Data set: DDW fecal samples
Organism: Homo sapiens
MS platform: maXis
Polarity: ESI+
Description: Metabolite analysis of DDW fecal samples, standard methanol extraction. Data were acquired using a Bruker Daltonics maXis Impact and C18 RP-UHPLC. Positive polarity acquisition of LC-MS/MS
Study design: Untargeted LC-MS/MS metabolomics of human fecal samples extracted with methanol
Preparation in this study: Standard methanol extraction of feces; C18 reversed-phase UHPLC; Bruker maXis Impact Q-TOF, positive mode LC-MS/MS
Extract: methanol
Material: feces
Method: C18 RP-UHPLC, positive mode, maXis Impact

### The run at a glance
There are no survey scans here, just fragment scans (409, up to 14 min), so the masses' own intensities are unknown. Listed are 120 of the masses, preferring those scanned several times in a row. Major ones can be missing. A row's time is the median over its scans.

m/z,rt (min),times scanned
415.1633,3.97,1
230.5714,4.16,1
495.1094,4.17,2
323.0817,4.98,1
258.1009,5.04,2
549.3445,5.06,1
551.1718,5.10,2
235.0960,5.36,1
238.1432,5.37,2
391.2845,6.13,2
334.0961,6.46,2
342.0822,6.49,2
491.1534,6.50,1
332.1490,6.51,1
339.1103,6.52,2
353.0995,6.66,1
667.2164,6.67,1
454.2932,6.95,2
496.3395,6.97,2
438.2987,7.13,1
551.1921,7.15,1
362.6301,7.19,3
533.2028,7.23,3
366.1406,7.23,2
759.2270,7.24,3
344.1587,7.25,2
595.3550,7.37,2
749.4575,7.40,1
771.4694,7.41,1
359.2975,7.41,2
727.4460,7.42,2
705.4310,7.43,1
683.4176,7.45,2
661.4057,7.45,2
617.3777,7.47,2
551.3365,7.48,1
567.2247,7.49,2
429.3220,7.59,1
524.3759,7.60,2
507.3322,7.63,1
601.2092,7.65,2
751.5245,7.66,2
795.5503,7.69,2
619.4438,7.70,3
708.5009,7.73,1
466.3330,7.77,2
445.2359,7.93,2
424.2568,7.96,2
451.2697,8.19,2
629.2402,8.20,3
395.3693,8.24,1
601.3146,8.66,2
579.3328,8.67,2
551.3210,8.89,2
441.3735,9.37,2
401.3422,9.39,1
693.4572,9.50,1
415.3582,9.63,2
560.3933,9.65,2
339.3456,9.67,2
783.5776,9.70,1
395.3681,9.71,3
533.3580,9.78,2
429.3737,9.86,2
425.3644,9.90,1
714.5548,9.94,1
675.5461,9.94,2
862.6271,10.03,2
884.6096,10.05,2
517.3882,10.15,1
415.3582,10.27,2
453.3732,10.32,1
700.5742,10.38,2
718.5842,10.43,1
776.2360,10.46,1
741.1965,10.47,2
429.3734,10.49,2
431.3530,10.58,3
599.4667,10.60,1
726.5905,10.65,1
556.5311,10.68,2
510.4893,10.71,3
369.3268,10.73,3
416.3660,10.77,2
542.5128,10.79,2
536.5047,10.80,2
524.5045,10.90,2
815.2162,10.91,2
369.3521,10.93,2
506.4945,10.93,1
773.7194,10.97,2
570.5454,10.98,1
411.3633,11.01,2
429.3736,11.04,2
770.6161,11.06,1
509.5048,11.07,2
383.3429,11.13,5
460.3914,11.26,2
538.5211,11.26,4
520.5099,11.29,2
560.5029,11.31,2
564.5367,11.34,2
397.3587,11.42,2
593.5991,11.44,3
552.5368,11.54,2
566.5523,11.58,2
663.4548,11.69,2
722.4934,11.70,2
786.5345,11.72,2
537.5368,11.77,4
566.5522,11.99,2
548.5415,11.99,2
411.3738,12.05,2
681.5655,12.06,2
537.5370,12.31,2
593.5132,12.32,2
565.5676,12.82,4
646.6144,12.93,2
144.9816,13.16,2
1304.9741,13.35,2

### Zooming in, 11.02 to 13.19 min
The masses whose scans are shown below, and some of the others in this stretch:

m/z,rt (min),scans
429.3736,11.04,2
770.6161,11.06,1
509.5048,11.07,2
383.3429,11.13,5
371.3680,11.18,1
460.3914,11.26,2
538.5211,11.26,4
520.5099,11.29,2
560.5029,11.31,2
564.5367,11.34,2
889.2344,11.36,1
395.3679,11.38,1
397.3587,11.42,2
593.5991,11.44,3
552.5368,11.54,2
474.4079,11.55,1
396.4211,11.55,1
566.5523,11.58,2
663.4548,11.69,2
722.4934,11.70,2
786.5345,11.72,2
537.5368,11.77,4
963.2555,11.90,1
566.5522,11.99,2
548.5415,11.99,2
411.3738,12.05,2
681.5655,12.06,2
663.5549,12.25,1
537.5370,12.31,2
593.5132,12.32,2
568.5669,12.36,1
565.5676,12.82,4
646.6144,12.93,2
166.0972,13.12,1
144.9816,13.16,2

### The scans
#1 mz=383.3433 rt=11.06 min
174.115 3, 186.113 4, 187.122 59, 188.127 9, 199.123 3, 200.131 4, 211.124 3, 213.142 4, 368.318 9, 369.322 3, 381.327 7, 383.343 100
Best ion formula, uncertain: C26H43N2+. Estimated probability 0.84.
Peaks:
187.122 C12H15N2+ loss of C14H28
199.123 C13H15N2+ loss of C13H28
368.318 C25H40N2+•
383.343 precursor

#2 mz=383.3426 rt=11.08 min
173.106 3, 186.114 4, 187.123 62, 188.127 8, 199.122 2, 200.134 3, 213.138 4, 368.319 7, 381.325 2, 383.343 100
Best ion formula, uncertain: C26H43N2+. Estimated probability 0.82.
Peaks:
187.123 C12H15N2+ loss of C14H28
213.138 C14H17N2+ loss of C12H26
368.319 C25H40N2+•
383.343 precursor

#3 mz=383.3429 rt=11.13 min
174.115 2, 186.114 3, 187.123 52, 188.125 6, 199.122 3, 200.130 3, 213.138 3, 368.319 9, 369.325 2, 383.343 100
Best ion formula, uncertain: C26H43N2+. Estimated probability 0.82.
Peaks:
187.123 C12H15N2+ loss of C14H28
199.122 C13H15N2+ loss of C13H28
213.138 C14H17N2+ loss of C12H26
368.319 C25H40N2+•
383.343 precursor

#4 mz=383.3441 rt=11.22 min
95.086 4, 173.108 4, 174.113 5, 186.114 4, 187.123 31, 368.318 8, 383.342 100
Best ion formula, uncertain: C26H43N2+. Estimated probability 0.73.
Peaks:
95.086 C7H11+
173.108 C11H13N2+
186.114 C12H14N2+•
187.123 C12H15N2+ loss of C14H28
368.318 C25H40N2+•
383.342 precursor

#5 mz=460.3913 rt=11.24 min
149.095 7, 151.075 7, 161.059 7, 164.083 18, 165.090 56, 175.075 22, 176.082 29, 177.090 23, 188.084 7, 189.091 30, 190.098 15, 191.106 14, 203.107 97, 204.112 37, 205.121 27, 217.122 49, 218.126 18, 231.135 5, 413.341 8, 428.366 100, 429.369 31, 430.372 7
Precursor loses CH4O to 428.366. Formula candidates: C28H50N3O2+ 0.30. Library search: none.

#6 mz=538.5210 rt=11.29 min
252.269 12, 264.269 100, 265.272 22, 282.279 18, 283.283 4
Level 3: Cer 18:1;O2/16:0 | C34H67NO3 | [M+H]+. Double-bond positions are not determined.
Peaks:
252.269 C17H34N+
264.269 C18H34N+
282.279 C18H36NO+

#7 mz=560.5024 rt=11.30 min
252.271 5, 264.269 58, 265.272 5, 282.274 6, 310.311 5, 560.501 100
Comes out with scan 6, and the two masses fit one molecule, C34H67NO3, as [M+H]+ there and [M+Na]+ here. Probably Cer 34:1;O2, C34H67NO3, as [M+Na]+. Another ion of the same compound would help confirm this. Estimated probability 0.73.
Peaks:
264.269 C18H34N+
310.311 C20H40NO+
560.501 precursor

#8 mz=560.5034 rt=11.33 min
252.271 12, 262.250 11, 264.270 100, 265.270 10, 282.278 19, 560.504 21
Comes out with scan 6, and the two masses fit one molecule, C34H67NO3, as [M+H]+ there and [M+Na]+ here. Probably Cer 34:1;O2, C34H67NO3, as [M+Na]+. Another ion of the same compound would help confirm this. Estimated probability 0.73.
Peaks:
262.250 C16H33NNa+
264.270 C18H34N+
282.278 C18H36NO+
560.504 precursor

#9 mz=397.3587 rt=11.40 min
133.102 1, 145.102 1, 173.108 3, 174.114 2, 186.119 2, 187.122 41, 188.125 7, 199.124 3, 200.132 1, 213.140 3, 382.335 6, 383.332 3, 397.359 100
Formula candidates: C27H45N2+ 0.77. If right, neutral C27H44N2, [M+H]+. Assuming C27H45N2+: assigned ions: 213.140 C14H17N2+, 199.124 C13H15N2+, 187.122 C12H15N2+, 173.108 C11H13N2+. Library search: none.

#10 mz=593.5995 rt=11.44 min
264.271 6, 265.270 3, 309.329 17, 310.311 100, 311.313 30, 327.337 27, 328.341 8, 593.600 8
Likely CCCCCCCCCCCCCCCCCC(=O)NCCNC(=O)CCCCCCCCCCCCCCCCC or a close isomer (C38H76N2O2, [M+H]+). Estimated probability 0.75. Likely class: Fatty Acyls.
Peaks:
310.311 C20H40NO+
327.337 C20H43N2O+
593.600 precursor

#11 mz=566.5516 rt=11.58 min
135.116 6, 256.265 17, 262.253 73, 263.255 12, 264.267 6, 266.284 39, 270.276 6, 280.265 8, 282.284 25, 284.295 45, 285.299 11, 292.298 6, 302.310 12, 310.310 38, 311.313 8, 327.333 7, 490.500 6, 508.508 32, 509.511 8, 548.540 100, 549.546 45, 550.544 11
A weak lead: Cer 36:1;O2, C36H71NO3, [M+H]+. Estimated probability 0.53.
Peaks:
256.265 C16H34NO+
262.253 C18H32N+
266.284 C18H36N+
280.265 C18H34NO+
284.295 C18H38NO+
292.298 C20H38N+
310.310 C20H40NO+
490.500 C33H64NO+ loss of C3H8O2
508.508 C33H66NO2+ loss of C3H6O
548.540 C36H70NO2+ loss of H2O

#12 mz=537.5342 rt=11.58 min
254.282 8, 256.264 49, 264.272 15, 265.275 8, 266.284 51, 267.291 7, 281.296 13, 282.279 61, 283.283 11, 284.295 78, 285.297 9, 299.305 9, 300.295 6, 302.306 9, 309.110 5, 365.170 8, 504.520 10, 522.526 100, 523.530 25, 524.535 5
Best ion formula, uncertain: C34H69N2O2+. Estimated probability 0.58.
Peaks:
256.264 C16H34NO+
266.284 C18H36N+
281.296 C18H37N2+
282.279 C18H36NO+
284.295 C18H38NO+
299.305 C18H39N2O+
302.306 C18H40NO2+

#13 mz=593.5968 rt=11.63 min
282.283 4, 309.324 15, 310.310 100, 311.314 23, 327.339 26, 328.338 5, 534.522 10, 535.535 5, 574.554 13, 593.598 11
Likely CCCCCCCCCCCCCCCCCC(=O)NCCNC(=O)CCCCCCCCCCCCCCCCC or a close isomer (C38H76N2O2, [M+H]+). Estimated probability 0.74.
Peaks:
309.324 C20H41N2+
310.310 C20H40NO+
327.339 C20H43N2O+
534.522 C35H68NO2+ loss of C3H9N
593.598 precursor

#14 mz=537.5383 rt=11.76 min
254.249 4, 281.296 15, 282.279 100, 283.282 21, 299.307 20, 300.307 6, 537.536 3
Tentatively N-[2-(hexadecanoylamino)ethyl]hexadecanamide, CCCCCCCCCCCCCCCC(=O)NCCNC(=O)CCCCCCCCCCCCCCC or a related isomer (C34H68N2O2, [M+H]+). Estimated probability 0.68.
Peaks:
281.296 C18H37N2+
282.279 C18H36NO+
299.307 C18H39N2O+
537.536 precursor

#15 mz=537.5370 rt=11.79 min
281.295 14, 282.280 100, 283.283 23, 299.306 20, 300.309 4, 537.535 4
Tentatively N-[2-(hexadecanoylamino)ethyl]hexadecanamide, CCCCCCCCCCCCCCCC(=O)NCCNC(=O)CCCCCCCCCCCCCCC or a related isomer (C34H68N2O2, [M+H]+). Estimated probability 0.68.
Peaks:
281.295 C18H37N2+
282.280 C18H36NO+
299.306 C18H39N2O+
537.535 precursor

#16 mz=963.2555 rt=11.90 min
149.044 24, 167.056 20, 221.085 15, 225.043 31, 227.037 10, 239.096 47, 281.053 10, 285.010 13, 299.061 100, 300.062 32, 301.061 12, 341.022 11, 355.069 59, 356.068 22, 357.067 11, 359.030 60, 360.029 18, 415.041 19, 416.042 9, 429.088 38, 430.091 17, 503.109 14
Reads as siloxane background ion. Estimated probability 0.95.

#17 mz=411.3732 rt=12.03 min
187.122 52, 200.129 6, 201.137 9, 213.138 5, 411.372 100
Best ion formula, uncertain: C28H47N2+. Estimated probability 0.77.
Ranked candidates for C28H47N2 [M]+:
1-hexadecyl-3-phenyl-2-propan-2-ylimidazol-1-ium, CCCCCCCCCCCCCCCC[n+]1ccn(-c2ccccc2)c1C(C)C 0.12
1-hexadecyl-3-phenyl-2-propylimidazol-1-ium, CCCCCCCCCCCCCCCC[n+]1ccn(-c2ccccc2)c1CCC 0.06
something else 0.82
Peaks:
187.122 C12H15N2+
201.137 C13H17N2+
213.138 C14H17N2+ loss of C14H30
411.372 precursor

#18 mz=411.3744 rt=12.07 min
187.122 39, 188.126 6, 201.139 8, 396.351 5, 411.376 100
Best ion formula, uncertain: C28H47N2+. This scan alone may not settle the call. Estimated probability 0.76.
Ranked candidates for C28H47N2 [M]+:
1-hexadecyl-3-phenyl-2-propan-2-ylimidazol-1-ium, CCCCCCCCCCCCCCCC[n+]1ccn(-c2ccccc2)c1C(C)C 0.08
1-hexadecyl-3-phenyl-2-propylimidazol-1-ium, CCCCCCCCCCCCCCCC[n+]1ccn(-c2ccccc2)c1CCC 0.04
something else 0.88
Peaks:
187.122 C12H15N2+
201.139 C13H17N2+
396.351 C27H44N2+•
411.376 precursor

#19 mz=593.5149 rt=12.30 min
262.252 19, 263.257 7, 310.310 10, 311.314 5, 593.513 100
Best ion formula, uncertain: C35H70NaO5+. Another ion of the same compound would help confirm this.

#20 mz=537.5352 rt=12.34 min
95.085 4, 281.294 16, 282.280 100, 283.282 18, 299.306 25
Tentatively N-[2-(hexadecanoylamino)ethyl]hexadecanamide, CCCCCCCCCCCCCCCC(=O)NCCNC(=O)CCCCCCCCCCCCCCC or a related isomer (C34H68N2O2, [M+H]+). Estimated probability 0.68.
Peaks:
95.085 C7H11+
281.294 C18H37N2+
282.280 C18H36NO+
299.306 C18H39N2O+

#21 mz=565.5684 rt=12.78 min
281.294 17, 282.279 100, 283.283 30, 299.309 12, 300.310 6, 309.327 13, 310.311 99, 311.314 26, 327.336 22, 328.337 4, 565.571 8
Likely N-[2-(hexadecanoylamino)ethyl]octadecanamide, CCCCCCCCCCCCCCCCCC(=O)NCCNC(=O)CCCCCCCCCCCCCCC or a close isomer (C36H72N2O2, [M+H]+). Estimated probability 0.73.
Peaks:
281.294 C18H37N2+
282.279 C18H36NO+
309.327 C20H41N2+
310.311 C20H40NO+
327.336 C20H43N2O+
565.571 precursor

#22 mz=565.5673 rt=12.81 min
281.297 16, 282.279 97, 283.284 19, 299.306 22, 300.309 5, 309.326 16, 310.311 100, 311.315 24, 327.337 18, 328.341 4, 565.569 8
Likely N-[2-(hexadecanoylamino)ethyl]octadecanamide, CCCCCCCCCCCCCCCCCC(=O)NCCNC(=O)CCCCCCCCCCCCCCC or a close isomer (C36H72N2O2, [M+H]+). Estimated probability 0.73.
Peaks:
282.279 C18H36NO+
299.306 C18H39N2O+
309.326 C20H41N2+
310.311 C20H40NO+
327.337 C20H43N2O+
565.569 precursor

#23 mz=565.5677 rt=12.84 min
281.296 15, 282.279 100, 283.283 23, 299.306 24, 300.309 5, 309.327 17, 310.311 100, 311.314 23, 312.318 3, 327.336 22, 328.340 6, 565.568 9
Likely N-[2-(hexadecanoylamino)ethyl]octadecanamide, CCCCCCCCCCCCCCCCCC(=O)NCCNC(=O)CCCCCCCCCCCCCCC or a close isomer (C36H72N2O2, [M+H]+). Estimated probability 0.73.
Peaks:
281.296 C18H37N2+
282.279 C18H36NO+
299.306 C18H39N2O+
309.327 C20H41N2+
310.311 C20H40NO+
327.336 C20H43N2O+
565.568 precursor

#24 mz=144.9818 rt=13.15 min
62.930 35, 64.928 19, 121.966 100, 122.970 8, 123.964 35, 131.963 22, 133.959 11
Reads as inorganic or metal-containing ion. Estimated probability 0.80.

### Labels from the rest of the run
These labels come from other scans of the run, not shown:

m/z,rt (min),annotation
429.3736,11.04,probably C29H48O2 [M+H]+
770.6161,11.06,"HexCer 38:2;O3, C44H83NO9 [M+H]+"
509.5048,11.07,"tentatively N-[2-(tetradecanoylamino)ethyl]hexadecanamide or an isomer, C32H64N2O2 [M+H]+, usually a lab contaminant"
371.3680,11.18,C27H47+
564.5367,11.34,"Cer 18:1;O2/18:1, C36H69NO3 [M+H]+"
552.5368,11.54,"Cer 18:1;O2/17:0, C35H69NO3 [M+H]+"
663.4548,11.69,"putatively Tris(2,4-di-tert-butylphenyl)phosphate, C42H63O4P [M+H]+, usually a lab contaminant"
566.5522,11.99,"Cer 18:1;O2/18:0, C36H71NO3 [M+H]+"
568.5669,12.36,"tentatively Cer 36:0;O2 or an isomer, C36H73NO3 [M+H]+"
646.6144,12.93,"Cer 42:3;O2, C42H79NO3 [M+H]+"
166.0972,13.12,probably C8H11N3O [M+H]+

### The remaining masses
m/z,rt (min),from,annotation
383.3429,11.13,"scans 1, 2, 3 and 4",tentatively C26H43N2+
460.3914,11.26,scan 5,not assigned
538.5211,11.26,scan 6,"Cer 18:1;O2/16:0, C34H67NO3 [M+H]+"
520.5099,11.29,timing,probably [M+H-H2O]+ of the molecule that gives 538.5211 (Cer 18:1;O2/16:0)
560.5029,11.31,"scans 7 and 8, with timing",probably [M+Na]+ of the molecule that gives 538.5211 (Cer 18:1;O2/16:0)
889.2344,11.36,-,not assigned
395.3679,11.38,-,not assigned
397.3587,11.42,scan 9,not assigned
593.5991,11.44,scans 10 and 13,"likely CCCCCCCCCCCCCCCCCC(=O)NCCNC(=O)CCCCCCCCCCCCCCCCC or an isomer, C38H76N2O2 [M+H]+, usually a lab contaminant"
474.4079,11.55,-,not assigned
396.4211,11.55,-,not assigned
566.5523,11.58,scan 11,"tentatively Cer 36:1;O2, C36H71NO3 [M+H]+"
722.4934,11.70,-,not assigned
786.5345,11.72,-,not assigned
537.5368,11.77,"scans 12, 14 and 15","tentatively N-[2-(hexadecanoylamino)ethyl]hexadecanamide or an isomer, C34H68N2O2 [M+H]+, usually a lab contaminant"
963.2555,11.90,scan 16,probably a siloxane background ion
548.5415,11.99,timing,probably [M+H-H2O]+ of the molecule that gives 566.5522 (Cer 18:1;O2/18:0)
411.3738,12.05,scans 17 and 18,tentatively C28H47N2+
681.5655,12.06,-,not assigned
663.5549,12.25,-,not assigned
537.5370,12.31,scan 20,"tentatively N-[2-(hexadecanoylamino)ethyl]hexadecanamide or an isomer, C34H68N2O2 [M+H]+, usually a lab contaminant"
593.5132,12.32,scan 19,tentatively C35H70NaO5+
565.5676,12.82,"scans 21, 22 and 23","likely N-[2-(hexadecanoylamino)ethyl]octadecanamide or an isomer, C36H72N2O2 [M+H]+, usually a lab contaminant"
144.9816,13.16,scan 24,probably an inorganic or metal-containing ion

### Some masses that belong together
- At 11.26 min, 3 masses probably come from one molecule, Cer 18:1;O2/16:0 (C34H67NO3): 538.5211 [M+H]+, 560.5029 [M+Na]+ and 520.5099 [M+H-H2O]+.
- At 11.99 min, 2 masses probably come from one molecule, Cer 18:1;O2/18:0 (C36H71NO3): 566.5522 [M+H]+ and 548.5415 [M+H-H2O]+.